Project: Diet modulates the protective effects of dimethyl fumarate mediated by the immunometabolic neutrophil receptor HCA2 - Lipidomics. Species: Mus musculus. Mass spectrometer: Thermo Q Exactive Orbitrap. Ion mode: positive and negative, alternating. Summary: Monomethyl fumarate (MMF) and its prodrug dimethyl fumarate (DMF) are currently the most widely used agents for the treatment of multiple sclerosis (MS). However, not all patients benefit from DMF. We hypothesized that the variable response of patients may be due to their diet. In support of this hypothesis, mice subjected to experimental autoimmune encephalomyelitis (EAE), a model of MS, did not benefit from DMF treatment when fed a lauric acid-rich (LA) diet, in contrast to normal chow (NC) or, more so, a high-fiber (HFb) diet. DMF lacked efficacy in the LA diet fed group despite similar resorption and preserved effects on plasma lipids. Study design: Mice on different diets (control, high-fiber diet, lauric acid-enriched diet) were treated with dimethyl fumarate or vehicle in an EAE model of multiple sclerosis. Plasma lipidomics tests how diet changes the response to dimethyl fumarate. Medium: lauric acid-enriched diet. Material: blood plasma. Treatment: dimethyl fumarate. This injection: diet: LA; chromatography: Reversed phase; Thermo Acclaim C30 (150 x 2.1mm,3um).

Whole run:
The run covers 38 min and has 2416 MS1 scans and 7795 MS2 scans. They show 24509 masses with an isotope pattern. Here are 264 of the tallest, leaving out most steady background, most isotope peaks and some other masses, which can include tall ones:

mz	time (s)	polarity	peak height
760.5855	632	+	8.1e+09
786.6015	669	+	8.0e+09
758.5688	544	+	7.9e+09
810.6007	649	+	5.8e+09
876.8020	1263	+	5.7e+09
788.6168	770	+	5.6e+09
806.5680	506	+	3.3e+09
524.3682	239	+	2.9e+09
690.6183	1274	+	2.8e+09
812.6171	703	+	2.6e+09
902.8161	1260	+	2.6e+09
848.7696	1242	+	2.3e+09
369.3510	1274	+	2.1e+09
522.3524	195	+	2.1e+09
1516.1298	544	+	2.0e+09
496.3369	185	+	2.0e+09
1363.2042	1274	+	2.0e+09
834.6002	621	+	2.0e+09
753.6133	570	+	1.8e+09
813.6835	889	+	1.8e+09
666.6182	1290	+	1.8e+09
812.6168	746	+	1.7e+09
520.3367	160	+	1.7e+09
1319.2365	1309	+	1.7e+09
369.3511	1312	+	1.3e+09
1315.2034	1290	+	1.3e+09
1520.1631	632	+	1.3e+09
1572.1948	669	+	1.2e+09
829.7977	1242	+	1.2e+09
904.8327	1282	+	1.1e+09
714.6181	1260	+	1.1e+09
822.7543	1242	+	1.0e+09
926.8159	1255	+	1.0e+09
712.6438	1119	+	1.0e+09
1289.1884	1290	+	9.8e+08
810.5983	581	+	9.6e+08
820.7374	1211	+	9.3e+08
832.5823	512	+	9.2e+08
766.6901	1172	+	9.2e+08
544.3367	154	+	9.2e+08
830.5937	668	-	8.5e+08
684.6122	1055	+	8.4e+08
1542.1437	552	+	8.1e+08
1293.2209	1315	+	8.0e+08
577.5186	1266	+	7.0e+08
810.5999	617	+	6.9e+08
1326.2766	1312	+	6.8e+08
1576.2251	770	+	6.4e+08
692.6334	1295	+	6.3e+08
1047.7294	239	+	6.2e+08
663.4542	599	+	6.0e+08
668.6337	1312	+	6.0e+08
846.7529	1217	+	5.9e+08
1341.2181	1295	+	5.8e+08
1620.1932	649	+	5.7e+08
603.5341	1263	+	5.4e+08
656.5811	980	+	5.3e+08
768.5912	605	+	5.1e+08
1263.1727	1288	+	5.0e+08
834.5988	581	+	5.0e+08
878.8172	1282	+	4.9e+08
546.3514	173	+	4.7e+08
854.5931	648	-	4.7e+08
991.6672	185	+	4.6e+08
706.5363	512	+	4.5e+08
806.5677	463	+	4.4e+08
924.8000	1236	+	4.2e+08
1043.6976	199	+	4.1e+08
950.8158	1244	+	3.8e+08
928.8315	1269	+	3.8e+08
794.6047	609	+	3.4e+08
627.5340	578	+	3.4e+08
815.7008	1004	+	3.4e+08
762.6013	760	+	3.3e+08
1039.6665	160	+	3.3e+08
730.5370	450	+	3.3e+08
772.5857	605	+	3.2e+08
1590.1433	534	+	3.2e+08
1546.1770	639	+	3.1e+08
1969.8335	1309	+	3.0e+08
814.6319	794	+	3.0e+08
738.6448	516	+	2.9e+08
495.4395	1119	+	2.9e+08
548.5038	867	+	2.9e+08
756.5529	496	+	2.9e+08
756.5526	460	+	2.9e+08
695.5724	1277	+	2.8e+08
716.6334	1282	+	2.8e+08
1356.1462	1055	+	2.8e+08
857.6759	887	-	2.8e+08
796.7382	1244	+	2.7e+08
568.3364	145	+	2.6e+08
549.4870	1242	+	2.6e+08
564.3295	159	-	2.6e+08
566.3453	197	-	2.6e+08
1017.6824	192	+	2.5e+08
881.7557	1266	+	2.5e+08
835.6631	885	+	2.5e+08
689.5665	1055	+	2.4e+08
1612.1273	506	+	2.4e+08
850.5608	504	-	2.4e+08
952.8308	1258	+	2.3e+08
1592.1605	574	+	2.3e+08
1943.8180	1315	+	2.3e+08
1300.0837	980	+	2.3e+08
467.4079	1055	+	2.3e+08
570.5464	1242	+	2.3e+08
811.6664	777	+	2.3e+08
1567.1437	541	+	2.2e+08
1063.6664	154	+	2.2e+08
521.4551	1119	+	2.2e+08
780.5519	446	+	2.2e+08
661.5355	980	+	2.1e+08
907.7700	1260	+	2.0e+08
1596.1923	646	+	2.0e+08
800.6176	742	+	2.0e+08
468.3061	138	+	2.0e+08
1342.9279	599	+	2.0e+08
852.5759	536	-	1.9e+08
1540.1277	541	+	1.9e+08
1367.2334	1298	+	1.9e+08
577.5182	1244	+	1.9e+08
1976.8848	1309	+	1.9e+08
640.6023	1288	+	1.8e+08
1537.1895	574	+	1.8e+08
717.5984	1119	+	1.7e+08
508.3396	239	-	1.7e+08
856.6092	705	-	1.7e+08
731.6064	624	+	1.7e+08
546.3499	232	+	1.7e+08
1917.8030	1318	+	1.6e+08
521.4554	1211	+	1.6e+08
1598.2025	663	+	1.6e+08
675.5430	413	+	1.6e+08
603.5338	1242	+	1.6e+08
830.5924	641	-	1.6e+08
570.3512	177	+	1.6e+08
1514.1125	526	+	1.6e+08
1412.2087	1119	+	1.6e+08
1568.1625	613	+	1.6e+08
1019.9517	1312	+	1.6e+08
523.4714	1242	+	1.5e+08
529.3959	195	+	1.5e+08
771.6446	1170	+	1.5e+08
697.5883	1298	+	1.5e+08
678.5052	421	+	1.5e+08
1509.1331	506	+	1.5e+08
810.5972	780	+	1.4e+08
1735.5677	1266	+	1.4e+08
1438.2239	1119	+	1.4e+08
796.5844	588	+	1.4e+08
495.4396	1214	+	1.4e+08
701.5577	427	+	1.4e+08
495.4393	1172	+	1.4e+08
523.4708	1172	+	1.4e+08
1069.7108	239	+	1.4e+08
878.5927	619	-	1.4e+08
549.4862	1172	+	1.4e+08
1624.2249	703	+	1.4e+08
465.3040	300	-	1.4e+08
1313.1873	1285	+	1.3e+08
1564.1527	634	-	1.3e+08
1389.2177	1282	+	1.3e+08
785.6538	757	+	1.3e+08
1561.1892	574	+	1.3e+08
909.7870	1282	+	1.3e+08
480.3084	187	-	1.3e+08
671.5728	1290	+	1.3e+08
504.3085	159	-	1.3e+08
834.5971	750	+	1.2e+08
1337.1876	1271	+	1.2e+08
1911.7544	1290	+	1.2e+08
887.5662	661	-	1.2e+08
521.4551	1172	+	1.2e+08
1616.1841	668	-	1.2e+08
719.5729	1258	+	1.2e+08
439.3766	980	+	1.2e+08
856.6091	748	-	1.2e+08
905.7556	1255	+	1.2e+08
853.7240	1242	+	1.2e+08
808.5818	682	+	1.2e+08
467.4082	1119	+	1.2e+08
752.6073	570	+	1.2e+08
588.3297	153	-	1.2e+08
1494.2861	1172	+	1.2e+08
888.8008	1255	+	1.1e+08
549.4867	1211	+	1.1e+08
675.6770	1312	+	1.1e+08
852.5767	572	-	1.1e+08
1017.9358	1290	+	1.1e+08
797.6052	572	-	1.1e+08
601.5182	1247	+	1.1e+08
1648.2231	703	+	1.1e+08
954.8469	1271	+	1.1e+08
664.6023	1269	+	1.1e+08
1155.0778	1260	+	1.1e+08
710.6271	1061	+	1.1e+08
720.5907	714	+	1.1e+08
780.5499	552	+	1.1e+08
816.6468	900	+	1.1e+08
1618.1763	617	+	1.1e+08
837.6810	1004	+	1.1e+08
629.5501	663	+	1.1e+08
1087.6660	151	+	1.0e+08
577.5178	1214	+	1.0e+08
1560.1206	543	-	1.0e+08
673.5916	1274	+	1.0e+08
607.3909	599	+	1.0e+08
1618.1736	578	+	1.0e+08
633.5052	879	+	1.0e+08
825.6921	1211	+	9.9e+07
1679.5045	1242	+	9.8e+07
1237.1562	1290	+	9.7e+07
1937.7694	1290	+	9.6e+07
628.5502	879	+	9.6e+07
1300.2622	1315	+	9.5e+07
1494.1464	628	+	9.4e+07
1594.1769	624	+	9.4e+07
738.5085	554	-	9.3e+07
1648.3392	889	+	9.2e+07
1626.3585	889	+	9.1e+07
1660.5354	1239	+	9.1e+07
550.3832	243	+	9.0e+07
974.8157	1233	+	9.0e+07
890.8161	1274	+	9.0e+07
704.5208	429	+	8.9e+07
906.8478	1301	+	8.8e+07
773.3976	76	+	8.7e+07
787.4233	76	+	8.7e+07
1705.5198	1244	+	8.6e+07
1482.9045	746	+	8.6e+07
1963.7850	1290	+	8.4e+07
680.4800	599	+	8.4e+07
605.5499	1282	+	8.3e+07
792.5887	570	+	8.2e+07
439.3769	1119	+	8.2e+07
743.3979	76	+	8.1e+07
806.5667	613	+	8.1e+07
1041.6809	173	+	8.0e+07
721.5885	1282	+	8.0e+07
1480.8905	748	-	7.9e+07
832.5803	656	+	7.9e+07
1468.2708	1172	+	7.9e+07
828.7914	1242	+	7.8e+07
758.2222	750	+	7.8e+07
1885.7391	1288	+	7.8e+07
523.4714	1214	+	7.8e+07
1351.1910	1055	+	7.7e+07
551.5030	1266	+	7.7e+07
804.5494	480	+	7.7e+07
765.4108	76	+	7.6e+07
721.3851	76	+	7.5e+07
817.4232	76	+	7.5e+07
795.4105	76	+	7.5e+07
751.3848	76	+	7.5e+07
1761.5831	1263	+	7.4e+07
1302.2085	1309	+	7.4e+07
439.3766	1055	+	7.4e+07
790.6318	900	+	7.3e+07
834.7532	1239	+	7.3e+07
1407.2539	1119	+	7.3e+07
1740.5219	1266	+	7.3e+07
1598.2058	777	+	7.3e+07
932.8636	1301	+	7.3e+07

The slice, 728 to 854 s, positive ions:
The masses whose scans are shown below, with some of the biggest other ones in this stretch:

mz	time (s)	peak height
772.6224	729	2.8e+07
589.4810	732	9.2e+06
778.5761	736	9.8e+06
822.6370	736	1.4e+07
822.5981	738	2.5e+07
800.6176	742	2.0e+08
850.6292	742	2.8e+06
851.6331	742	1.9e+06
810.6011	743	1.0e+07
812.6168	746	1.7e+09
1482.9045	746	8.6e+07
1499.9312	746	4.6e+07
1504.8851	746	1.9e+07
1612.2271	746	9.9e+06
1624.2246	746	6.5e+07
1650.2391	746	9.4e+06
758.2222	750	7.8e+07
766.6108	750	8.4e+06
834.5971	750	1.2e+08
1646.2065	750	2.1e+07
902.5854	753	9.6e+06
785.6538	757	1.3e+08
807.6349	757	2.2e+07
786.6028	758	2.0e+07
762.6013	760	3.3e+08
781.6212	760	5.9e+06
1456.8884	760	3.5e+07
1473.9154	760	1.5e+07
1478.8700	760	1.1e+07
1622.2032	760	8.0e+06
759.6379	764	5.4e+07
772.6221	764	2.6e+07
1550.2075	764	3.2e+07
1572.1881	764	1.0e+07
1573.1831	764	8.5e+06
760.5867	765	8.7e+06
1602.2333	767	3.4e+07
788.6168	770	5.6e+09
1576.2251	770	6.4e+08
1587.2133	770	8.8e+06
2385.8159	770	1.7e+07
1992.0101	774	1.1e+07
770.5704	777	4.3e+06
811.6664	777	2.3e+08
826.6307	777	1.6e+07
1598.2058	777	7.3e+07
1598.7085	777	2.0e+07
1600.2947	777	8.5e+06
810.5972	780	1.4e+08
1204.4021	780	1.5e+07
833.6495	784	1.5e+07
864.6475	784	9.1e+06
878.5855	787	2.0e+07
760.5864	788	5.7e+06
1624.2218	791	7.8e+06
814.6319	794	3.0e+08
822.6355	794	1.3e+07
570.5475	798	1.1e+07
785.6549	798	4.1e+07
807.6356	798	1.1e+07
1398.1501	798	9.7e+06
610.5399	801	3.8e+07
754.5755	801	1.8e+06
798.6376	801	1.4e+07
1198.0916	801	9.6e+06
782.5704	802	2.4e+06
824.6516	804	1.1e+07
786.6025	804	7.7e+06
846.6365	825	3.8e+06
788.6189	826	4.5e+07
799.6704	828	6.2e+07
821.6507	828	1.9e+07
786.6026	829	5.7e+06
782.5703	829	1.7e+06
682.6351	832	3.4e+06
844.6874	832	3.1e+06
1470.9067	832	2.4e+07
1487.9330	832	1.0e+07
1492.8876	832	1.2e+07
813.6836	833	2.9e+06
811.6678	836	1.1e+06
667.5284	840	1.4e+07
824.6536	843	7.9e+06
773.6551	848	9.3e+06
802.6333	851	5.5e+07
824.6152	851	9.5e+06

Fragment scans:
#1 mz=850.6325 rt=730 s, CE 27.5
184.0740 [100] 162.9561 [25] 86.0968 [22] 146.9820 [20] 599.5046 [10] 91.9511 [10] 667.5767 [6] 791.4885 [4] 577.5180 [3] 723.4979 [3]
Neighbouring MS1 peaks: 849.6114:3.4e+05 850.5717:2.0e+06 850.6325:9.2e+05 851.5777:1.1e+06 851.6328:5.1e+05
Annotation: Tentative composition C49H89NO8P+. The spectrum may be mixed.
Peaks:
599.5046 C39H67O4+
184.0740 C5H15NO4P+
86.0968 C5H12N+

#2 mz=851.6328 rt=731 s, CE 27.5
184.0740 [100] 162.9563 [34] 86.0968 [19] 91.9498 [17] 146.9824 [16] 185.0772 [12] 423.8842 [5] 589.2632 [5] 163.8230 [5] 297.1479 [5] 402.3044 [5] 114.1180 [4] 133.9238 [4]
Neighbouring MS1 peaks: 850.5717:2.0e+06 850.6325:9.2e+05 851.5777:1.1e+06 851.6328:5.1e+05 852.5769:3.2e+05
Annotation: Tentative composition C48H88N2O8P+. Another ion of the same compound would help confirm this. Estimated probability 0.51. The spectrum may be mixed.
Peaks:
184.0740 C5H15NO4P+
86.0968 C5H12N+

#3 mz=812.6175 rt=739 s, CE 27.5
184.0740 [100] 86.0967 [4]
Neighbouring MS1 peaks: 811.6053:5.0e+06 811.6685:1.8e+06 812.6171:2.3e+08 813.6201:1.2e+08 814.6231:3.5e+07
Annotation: [M+H]+ of PC 38:3, C46H86NO8P. Estimated probability 0.96.
Peaks:
184.0740 C5H15NO4P+

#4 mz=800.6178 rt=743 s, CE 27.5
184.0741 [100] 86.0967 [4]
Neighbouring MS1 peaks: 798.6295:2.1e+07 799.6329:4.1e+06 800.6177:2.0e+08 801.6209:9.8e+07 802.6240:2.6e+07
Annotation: C45H87NO8P+; most likely C45H86NO8P as [M+H]+. No structure assigned. Estimated probability 0.98.
Peaks:
184.0741 C5H15NO4P+

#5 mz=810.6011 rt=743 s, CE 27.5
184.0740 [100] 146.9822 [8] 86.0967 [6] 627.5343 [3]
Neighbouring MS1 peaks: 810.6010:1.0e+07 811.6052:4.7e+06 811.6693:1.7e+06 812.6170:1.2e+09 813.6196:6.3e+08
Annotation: C46H85NO8P+; most likely C46H84NO8P as [M+H]+. No structure assigned. Estimated probability 0.91. Class: Glycerophospholipids.
Peaks:
184.0740 C5H15NO4P+
86.0967 C5H12N+

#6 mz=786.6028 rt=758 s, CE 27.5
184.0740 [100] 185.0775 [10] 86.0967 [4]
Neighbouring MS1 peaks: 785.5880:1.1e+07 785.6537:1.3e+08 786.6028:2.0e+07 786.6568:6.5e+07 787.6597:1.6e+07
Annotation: Ion formula C44H85NO8P+; adduct and structure open. Estimated probability 1.00. Class: Glycerophospholipids.
Peaks:
184.0740 C5H15NO4P+
86.0967 C5H12N+

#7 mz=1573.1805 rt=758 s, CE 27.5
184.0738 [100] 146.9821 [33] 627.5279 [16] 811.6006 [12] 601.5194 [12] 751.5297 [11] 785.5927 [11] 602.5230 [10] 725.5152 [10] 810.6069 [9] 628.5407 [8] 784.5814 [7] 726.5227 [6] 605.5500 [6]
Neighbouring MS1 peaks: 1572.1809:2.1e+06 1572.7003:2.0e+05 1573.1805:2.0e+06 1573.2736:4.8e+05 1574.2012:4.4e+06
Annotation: Probably PE O-40:6, C45H80NO7P, as [2M+NH4]+. Another ion of the same compound would help confirm this. Estimated probability 0.83.

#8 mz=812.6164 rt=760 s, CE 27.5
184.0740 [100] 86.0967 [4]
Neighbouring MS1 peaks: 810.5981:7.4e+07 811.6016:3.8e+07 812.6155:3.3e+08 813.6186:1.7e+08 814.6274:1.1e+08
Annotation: [M+H]+ of PC 38:3, C46H86NO8P. Estimated probability 0.96.
Peaks:
184.0740 C5H15NO4P+
86.0967 C5H12N+

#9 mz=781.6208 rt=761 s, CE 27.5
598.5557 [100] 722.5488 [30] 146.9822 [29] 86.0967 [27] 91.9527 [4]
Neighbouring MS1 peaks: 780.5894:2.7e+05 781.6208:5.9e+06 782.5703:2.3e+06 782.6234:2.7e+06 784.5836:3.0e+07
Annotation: C43H87N2NaO6P+; most likely C43H87N2O6P as [M+Na]+. No structure assigned. Estimated probability 0.97. Class: Sphingolipids.
Peaks:
722.5488 C40H78NNaO6P+
146.9822 C2H5NaO4P+
86.0967 C5H12N+

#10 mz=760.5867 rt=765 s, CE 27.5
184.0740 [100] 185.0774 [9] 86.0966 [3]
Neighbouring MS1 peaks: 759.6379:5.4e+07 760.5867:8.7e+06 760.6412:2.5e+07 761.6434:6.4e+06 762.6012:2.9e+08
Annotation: C42H83NO8P+; most likely C42H82NO8P as [M+H]+. No structure assigned. Estimated probability 0.94. Class: Glycerophospholipids.
Peaks:
184.0740 C5H15NO4P+

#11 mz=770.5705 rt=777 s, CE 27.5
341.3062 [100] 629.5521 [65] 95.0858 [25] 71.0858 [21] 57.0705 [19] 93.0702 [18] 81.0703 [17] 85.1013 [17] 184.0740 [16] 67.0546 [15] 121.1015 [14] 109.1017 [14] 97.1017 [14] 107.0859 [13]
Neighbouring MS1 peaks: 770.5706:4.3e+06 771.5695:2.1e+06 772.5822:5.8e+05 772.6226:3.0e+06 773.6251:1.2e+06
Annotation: Ion formula C43H81NO8P+; adduct and structure open. Estimated probability 1.00. Class: Glycerophospholipids.
Peaks:
629.5521 C41H73O4+
341.3062 C21H41O3+
184.0740 C5H15NO4P+
121.1015 C9H13+
109.1017 C8H13+
107.0859 C8H11+
97.1017 C7H13+
95.0858 C7H11+
93.0702 C7H9+
85.1013 C6H13+
81.0703 C6H9+
71.0858 C5H11+
67.0546 C5H7+
57.0705 C4H9+

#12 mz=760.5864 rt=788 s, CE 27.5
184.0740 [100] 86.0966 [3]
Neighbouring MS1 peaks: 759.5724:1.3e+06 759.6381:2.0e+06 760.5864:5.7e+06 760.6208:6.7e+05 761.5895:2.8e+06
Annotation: C42H83NO8P+; most likely C42H82NO8P as [M+H]+. No structure assigned. Estimated probability 0.94.
Peaks:
184.0740 C5H15NO4P+

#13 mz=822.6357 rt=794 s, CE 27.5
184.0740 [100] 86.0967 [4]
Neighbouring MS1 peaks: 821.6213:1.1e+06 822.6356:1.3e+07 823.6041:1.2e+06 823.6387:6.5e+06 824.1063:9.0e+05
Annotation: ether phosphatidylcholine; PC O-40:5; C48H88NO7P; [M+H]+.
Peaks:
184.0740 C5H15NO4P+

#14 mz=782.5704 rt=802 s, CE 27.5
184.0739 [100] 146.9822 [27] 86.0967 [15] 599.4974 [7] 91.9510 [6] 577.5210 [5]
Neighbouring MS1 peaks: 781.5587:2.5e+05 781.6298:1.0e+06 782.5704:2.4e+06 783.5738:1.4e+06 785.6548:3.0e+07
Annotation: Ion formula C42H82NNaO8P+; adduct and structure open. Estimated probability 0.95. Class: Glycerophospholipids.
Peaks:
146.9822 C2H5NaO4P+
86.0967 C5H12N+

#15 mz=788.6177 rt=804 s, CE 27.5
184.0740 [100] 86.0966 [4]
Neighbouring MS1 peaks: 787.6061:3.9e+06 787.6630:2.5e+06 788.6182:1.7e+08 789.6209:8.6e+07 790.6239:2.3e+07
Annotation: C44H87NO8P+; most likely C44H86NO8P as [M+H]+. No structure assigned. Estimated probability 0.99.
Peaks:
184.0740 C5H15NO4P+
86.0966 C5H12N+

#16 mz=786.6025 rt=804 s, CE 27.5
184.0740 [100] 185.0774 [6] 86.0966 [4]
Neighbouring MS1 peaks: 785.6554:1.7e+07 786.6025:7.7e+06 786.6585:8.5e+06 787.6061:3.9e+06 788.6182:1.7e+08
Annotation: Ion formula C44H85NO8P+; adduct and structure open. Estimated probability 1.00. Class: Glycerophospholipids.
Peaks:
184.0740 C5H15NO4P+

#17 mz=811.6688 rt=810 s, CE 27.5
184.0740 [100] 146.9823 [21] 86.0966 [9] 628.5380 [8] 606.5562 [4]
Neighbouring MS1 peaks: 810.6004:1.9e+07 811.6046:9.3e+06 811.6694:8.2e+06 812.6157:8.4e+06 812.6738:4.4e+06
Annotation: [M+H]+ of SM 42:3;O2, C47H91N2O6P. Estimated probability 0.99.
Peaks:
606.5562 C35H77NO4P+
184.0740 C5H15NO4P+
86.0966 C5H12N+

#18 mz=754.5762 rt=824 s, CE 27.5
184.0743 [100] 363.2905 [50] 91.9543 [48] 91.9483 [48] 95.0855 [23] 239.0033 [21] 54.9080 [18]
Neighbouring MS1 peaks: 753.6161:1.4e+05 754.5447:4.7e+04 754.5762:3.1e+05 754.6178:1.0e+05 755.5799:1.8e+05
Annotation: Tentative composition C43H81NO7P+. Estimated probability 0.51.
Peaks:
363.2905 C23H39O3+
184.0743 C5H15NO4P+
95.0855 C7H11+

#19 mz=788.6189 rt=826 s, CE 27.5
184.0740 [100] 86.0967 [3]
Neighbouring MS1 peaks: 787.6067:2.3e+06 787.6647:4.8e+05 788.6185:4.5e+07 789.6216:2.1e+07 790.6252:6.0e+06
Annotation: C44H87NO8P+; most likely C44H86NO8P as [M+H]+. No structure assigned. Estimated probability 0.99. Class: Glycerophospholipids.
Peaks:
184.0740 C5H15NO4P+

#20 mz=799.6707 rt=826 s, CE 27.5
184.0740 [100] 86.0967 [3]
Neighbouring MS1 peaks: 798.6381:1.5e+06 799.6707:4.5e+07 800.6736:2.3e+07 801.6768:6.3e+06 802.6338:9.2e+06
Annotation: [M+H]+ of SM 41:2;O2, C46H91N2O6P. Estimated probability 0.97.
Peaks:
184.0740 C5H15NO4P+

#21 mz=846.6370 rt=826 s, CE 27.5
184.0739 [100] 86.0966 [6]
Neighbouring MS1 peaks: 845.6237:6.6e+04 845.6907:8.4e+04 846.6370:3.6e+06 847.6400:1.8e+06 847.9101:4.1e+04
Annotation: Level 3: PC O-42:7 | C50H88NO7P | [M+H]+.
Peaks:
184.0739 C5H15NO4P+
86.0966 C5H12N+

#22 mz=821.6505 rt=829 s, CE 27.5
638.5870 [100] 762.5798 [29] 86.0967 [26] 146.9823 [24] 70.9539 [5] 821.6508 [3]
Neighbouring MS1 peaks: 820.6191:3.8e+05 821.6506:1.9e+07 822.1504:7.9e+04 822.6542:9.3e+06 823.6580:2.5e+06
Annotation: Appears at about the same time as scan 20, and the two masses fit one molecule, C46H91N2O6P, as [M+H]+ there and [M+Na]+ here. [M+Na]+ of SM 41:2;O2, C46H91N2O6P. Estimated probability 0.97.
Peaks:
821.6508 C46H91N2NaO6P+ (precursor)
762.5798 C43H82NNaO6P+
146.9823 C2H5NaO4P+
86.0967 C5H12N+

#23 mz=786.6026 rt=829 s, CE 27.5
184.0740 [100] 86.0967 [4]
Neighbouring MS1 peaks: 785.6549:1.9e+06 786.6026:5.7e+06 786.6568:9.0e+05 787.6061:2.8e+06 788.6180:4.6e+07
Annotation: [M+H]+ of PC 36:2, C44H84NO8P (rule-based lipid annotation). Sum composition; the individual chains are not resolved.
Peaks:
184.0740 C5H15NO4P+

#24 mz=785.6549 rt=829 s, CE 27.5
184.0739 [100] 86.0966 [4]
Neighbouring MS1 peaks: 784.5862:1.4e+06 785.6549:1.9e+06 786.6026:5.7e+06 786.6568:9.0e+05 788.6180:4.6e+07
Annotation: SM 40:2;O2, C45H89N2O6P, [M+H]+; sphingomyelin by its class-specific fragments. Only the total of carbons and double bonds is known.
Peaks:
184.0739 C5H15NO4P+

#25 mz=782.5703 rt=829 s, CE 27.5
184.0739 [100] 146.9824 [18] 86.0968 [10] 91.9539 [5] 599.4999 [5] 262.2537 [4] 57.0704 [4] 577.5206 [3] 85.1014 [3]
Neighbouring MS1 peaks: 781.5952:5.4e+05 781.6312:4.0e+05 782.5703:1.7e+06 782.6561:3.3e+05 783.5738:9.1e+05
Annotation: Ion formula C42H82NNaO8P+; adduct and structure open. Estimated probability 0.95. Class: Glycerophospholipids.
Peaks:
146.9824 C2H5NaO4P+
86.0968 C5H12N+

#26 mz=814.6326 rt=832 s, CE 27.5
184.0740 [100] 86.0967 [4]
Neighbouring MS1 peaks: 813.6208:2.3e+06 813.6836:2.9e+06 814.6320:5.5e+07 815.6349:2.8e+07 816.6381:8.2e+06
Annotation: C46H89NO8P+; most likely C46H88NO8P as [M+H]+. No structure assigned. Estimated probability 1.00.
Peaks:
184.0740 C5H15NO4P+

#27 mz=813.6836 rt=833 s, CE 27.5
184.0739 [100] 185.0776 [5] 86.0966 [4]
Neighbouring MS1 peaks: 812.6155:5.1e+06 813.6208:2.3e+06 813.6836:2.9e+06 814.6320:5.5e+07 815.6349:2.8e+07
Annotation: Lipid: SM 42:2;O2 (C47H93N2O6P, [M+H]+).
Peaks:
184.0739 C5H15NO4P+

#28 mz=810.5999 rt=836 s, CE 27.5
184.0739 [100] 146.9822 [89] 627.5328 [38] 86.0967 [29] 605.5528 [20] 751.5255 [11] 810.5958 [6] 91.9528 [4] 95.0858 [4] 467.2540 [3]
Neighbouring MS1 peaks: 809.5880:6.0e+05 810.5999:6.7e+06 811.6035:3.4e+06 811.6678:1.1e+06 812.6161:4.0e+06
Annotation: Ion formula C44H86NNaO8P+; adduct and structure open. Estimated probability 0.95.
Peaks:
810.5958 C44H86NNaO8P+ (precursor)
751.5255 C41H77NaO8P+
146.9822 C2H5NaO4P+
86.0967 C5H12N+

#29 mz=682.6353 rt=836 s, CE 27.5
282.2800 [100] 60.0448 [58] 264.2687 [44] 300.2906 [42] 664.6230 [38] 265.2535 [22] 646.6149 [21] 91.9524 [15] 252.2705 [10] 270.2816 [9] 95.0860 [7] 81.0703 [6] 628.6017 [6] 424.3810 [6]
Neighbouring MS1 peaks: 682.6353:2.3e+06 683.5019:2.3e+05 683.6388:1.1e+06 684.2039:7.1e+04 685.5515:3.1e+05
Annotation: C42H84NO5+; most likely C42H83NO5 as [M+H]+. No structure assigned. Estimated probability 0.97.
Peaks:
664.6230 C42H82NO4+
646.6149 C42H80NO3+
628.6017 C42H78NO2+
424.3810 C26H50NO3+
300.2906 C18H38NO2+
282.2800 C18H36NO+
270.2816 C17H36NO+
265.2535 C18H33O+
264.2687 C18H34N+
252.2705 C17H34N+
95.0860 C7H11+
81.0703 C6H9+
60.0448 C2H6NO+

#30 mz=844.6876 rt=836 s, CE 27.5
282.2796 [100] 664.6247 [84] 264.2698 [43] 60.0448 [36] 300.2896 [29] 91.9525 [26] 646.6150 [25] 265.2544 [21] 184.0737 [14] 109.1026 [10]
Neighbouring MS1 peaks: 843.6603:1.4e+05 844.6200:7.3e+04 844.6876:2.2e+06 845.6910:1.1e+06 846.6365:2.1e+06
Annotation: C48H94NO10+; most likely C48H93NO10 as [M+H]+. No structure assigned. Estimated probability 0.98. Class: Sphingolipids.
Peaks:
664.6247 C42H82NO4+
646.6150 C42H80NO3+
300.2896 C18H38NO2+
282.2796 C18H36NO+
265.2544 C18H33O+
264.2698 C18H34N+
109.1026 C8H13+
60.0448 C2H6NO+

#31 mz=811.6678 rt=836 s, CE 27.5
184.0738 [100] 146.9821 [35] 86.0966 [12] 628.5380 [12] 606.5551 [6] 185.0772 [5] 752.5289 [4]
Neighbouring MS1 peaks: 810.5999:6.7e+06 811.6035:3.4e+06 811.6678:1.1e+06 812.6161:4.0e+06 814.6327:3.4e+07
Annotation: [M+H]+ of SM 42:3;O2, C47H91N2O6P. Estimated probability 0.95.
Peaks:
606.5551 C35H77NO4P+
184.0738 C5H15NO4P+
86.0966 C5H12N+

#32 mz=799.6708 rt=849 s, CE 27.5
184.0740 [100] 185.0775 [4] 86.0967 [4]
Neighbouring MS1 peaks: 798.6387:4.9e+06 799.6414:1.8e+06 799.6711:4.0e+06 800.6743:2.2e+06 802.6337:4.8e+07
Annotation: [M+H]+ of SM 41:2;O2, C46H91N2O6P. Estimated probability 0.99.
Peaks:
184.0740 C5H15NO4P+
86.0967 C5H12N+

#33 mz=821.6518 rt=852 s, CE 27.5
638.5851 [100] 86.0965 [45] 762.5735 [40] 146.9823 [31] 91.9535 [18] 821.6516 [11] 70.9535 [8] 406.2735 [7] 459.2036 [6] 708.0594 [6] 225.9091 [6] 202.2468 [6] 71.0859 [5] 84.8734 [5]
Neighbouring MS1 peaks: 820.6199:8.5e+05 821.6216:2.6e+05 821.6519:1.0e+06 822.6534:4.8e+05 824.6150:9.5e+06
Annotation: This mass peaks at the same time as that of scan 20, and together they fit one molecule, C46H91N2O6P, as [M+H]+ there and [M+Na]+ here. [M+Na]+ of SM 41:2;O2, C46H91N2O6P. Estimated probability 0.96.
Peaks:
821.6516 C46H91N2NaO6P+ (precursor)
762.5735 C43H82NNaO6P+
146.9823 C2H5NaO4P+
86.0965 C5H12N+
71.0859 C5H11+

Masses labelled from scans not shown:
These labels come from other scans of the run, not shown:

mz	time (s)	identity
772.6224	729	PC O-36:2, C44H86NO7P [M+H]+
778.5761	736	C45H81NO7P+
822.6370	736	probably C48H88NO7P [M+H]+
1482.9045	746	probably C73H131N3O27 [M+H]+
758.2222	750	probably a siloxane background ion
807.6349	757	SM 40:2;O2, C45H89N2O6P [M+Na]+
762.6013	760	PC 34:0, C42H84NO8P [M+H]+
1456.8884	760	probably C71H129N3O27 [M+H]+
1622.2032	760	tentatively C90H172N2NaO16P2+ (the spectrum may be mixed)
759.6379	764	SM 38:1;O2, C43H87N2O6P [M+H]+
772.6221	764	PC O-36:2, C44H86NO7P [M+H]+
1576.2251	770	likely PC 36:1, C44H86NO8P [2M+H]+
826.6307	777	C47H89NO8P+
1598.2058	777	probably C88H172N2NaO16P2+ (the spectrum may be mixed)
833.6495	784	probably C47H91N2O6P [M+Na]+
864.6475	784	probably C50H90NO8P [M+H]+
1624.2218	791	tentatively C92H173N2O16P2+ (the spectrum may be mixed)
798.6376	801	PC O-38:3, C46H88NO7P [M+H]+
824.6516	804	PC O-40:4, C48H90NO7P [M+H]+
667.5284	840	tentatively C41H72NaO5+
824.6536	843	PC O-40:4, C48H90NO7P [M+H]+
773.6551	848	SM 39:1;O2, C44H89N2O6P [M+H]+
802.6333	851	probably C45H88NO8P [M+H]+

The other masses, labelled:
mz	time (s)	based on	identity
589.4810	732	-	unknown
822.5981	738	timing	probably [M+Na]+ of the molecule that gives 800.6176 (C45H86NO8P)
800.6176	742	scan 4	probably C45H86NO8P [M+H]+
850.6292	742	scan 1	tentatively C49H89NO8P+ (the spectrum may be mixed)
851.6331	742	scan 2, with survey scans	probably an isotope peak of 850.6292, and not the ion that its scan alone suggests
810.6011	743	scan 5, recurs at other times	probably C46H84NO8P [M+H]+ (perhaps background, or a peak's tail)
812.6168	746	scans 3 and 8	PC 38:3, C46H86NO8P [M+H]+
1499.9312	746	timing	probably [M+NH4]+ of the molecule that gives 1482.9045 (C73H131N3O27)
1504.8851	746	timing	probably [M+Na]+ of the molecule that gives 1482.9045 (C73H131N3O27)
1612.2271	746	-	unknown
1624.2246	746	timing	probably [2M+H]+ of the molecule that gives 812.6168 (PC 38:3)
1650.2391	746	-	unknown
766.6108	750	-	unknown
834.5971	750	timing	probably [M+Na]+ of the molecule that gives 812.6168 (PC 38:3)
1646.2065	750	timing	probably [2M+Na]+ of the molecule that gives 812.6168 (PC 38:3)
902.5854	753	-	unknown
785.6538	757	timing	probably [M+H]+ of the molecule that gives 807.6349 (SM 40:2;O2)
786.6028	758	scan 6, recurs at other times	C44H85NO8P+ (perhaps background, or a peak's tail)
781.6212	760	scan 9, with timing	probably [M+Na]+ of the molecule that gives 759.6379 (SM 38:1;O2)
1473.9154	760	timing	probably [M+NH4]+ of the molecule that gives 1456.8884 (C71H129N3O27)
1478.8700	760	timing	probably [M+Na]+ of the molecule that gives 1456.8884 (C71H129N3O27)
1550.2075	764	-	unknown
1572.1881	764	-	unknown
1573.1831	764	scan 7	likely PE O-40:6, C45H80NO7P [2M+NH4]+
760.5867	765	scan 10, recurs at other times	probably C42H82NO8P [M+H]+ (perhaps background, or a peak's tail)
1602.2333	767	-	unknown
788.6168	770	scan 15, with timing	probably [M+H]+ of the molecule that gives 1576.2251 (likely PC 36:1)
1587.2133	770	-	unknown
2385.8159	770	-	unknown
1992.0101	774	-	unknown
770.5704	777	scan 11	C43H81NO8P+
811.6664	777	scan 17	SM 42:3;O2, C47H91N2O6P [M+H]+
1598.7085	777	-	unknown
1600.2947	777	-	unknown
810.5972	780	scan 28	C44H86NNaO8P+
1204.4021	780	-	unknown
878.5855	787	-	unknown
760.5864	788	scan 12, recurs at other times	probably C42H82NO8P [M+H]+ (perhaps background, or a peak's tail)
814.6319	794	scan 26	probably C46H88NO8P [M+H]+
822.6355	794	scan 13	PC O-40:5, C48H88NO7P [M+H]+
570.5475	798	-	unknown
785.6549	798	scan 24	SM 40:2;O2, C45H89N2O6P [M+H]+
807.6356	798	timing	probably [M+Na]+ of the molecule that gives 785.6549 (SM 40:2;O2)
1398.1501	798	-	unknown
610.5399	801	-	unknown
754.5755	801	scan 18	tentatively C43H81NO7P+
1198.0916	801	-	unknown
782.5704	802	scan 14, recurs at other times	C42H82NNaO8P+ (perhaps background, or a peak's tail)
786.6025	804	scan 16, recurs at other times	C44H85NO8P+ (perhaps background, or a peak's tail)
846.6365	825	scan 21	PC O-42:7, C50H88NO7P [M+H]+
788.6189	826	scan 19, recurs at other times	probably C44H86NO8P [M+H]+ (perhaps background, or a peak's tail)
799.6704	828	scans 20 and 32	SM 41:2;O2, C46H91N2O6P [M+H]+
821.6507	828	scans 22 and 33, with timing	probably [M+Na]+ of the molecule that gives 799.6704 (SM 41:2;O2)
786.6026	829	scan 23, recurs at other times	PC 36:2, C44H84NO8P [M+H]+ (perhaps background, or a peak's tail)
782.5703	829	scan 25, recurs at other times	C42H82NNaO8P+ (perhaps background, or a peak's tail)
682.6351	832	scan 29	probably C42H83NO5 [M+H]+
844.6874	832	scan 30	probably C48H93NO10 [M+H]+
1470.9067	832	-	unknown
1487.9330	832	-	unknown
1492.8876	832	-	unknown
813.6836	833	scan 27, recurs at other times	SM 42:2;O2, C47H93N2O6P [M+H]+ (perhaps background, or a peak's tail)
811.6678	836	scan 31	SM 42:3;O2, C47H91N2O6P [M+H]+
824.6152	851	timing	probably [M+Na]+ of the molecule that gives 802.6333 (C45H88NO8P)

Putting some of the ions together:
- At 742 s, 2 masses probably come from one molecule, C45H86NO8P: 800.6176 [M+H]+ and 822.5981 [M+Na]+.
- At 746 s, 4 masses probably come from one molecule, PC 38:3 (C46H86NO8P): 812.6168 [M+H]+, 834.5971 [M+Na]+, 1624.2246 [2M+H]+ and 1646.2065 [2M+Na]+.
- At 746 s, 3 masses probably come from one molecule, C73H131N3O27: 1482.9045 [M+H]+, 1504.8851 [M+Na]+ and 1499.9312 [M+NH4]+.
- At 757 s, 2 masses probably come from one molecule, SM 40:2;O2 (C45H89N2O6P): 807.6349 [M+Na]+ and 785.6538 [M+H]+.
- At 760 s, 3 masses probably come from one molecule, C71H129N3O27: 1456.8884 [M+H]+, 1478.8700 [M+Na]+ and 1473.9154 [M+NH4]+.
- At 764 s, 2 masses probably come from one molecule, SM 38:1;O2 (C43H87N2O6P): 759.6379 [M+H]+ and 781.6212 [M+Na]+.
- At 770 s, 2 masses probably come from one molecule, likely PC 36:1 (C44H86NO8P): 1576.2251 [2M+H]+ and 788.6168 [M+H]+.
- At 798 s, 2 masses probably come from one molecule, SM 40:2;O2 (C45H89N2O6P): 785.6549 [M+H]+ and 807.6356 [M+Na]+.
- At 828 s, 2 masses probably come from one molecule, SM 41:2;O2 (C46H91N2O6P): 799.6704 [M+H]+ and 821.6507 [M+Na]+.
- At 851 s, 2 masses probably come from one molecule, C45H88NO8P: 802.6333 [M+H]+ and 824.6152 [M+Na]+.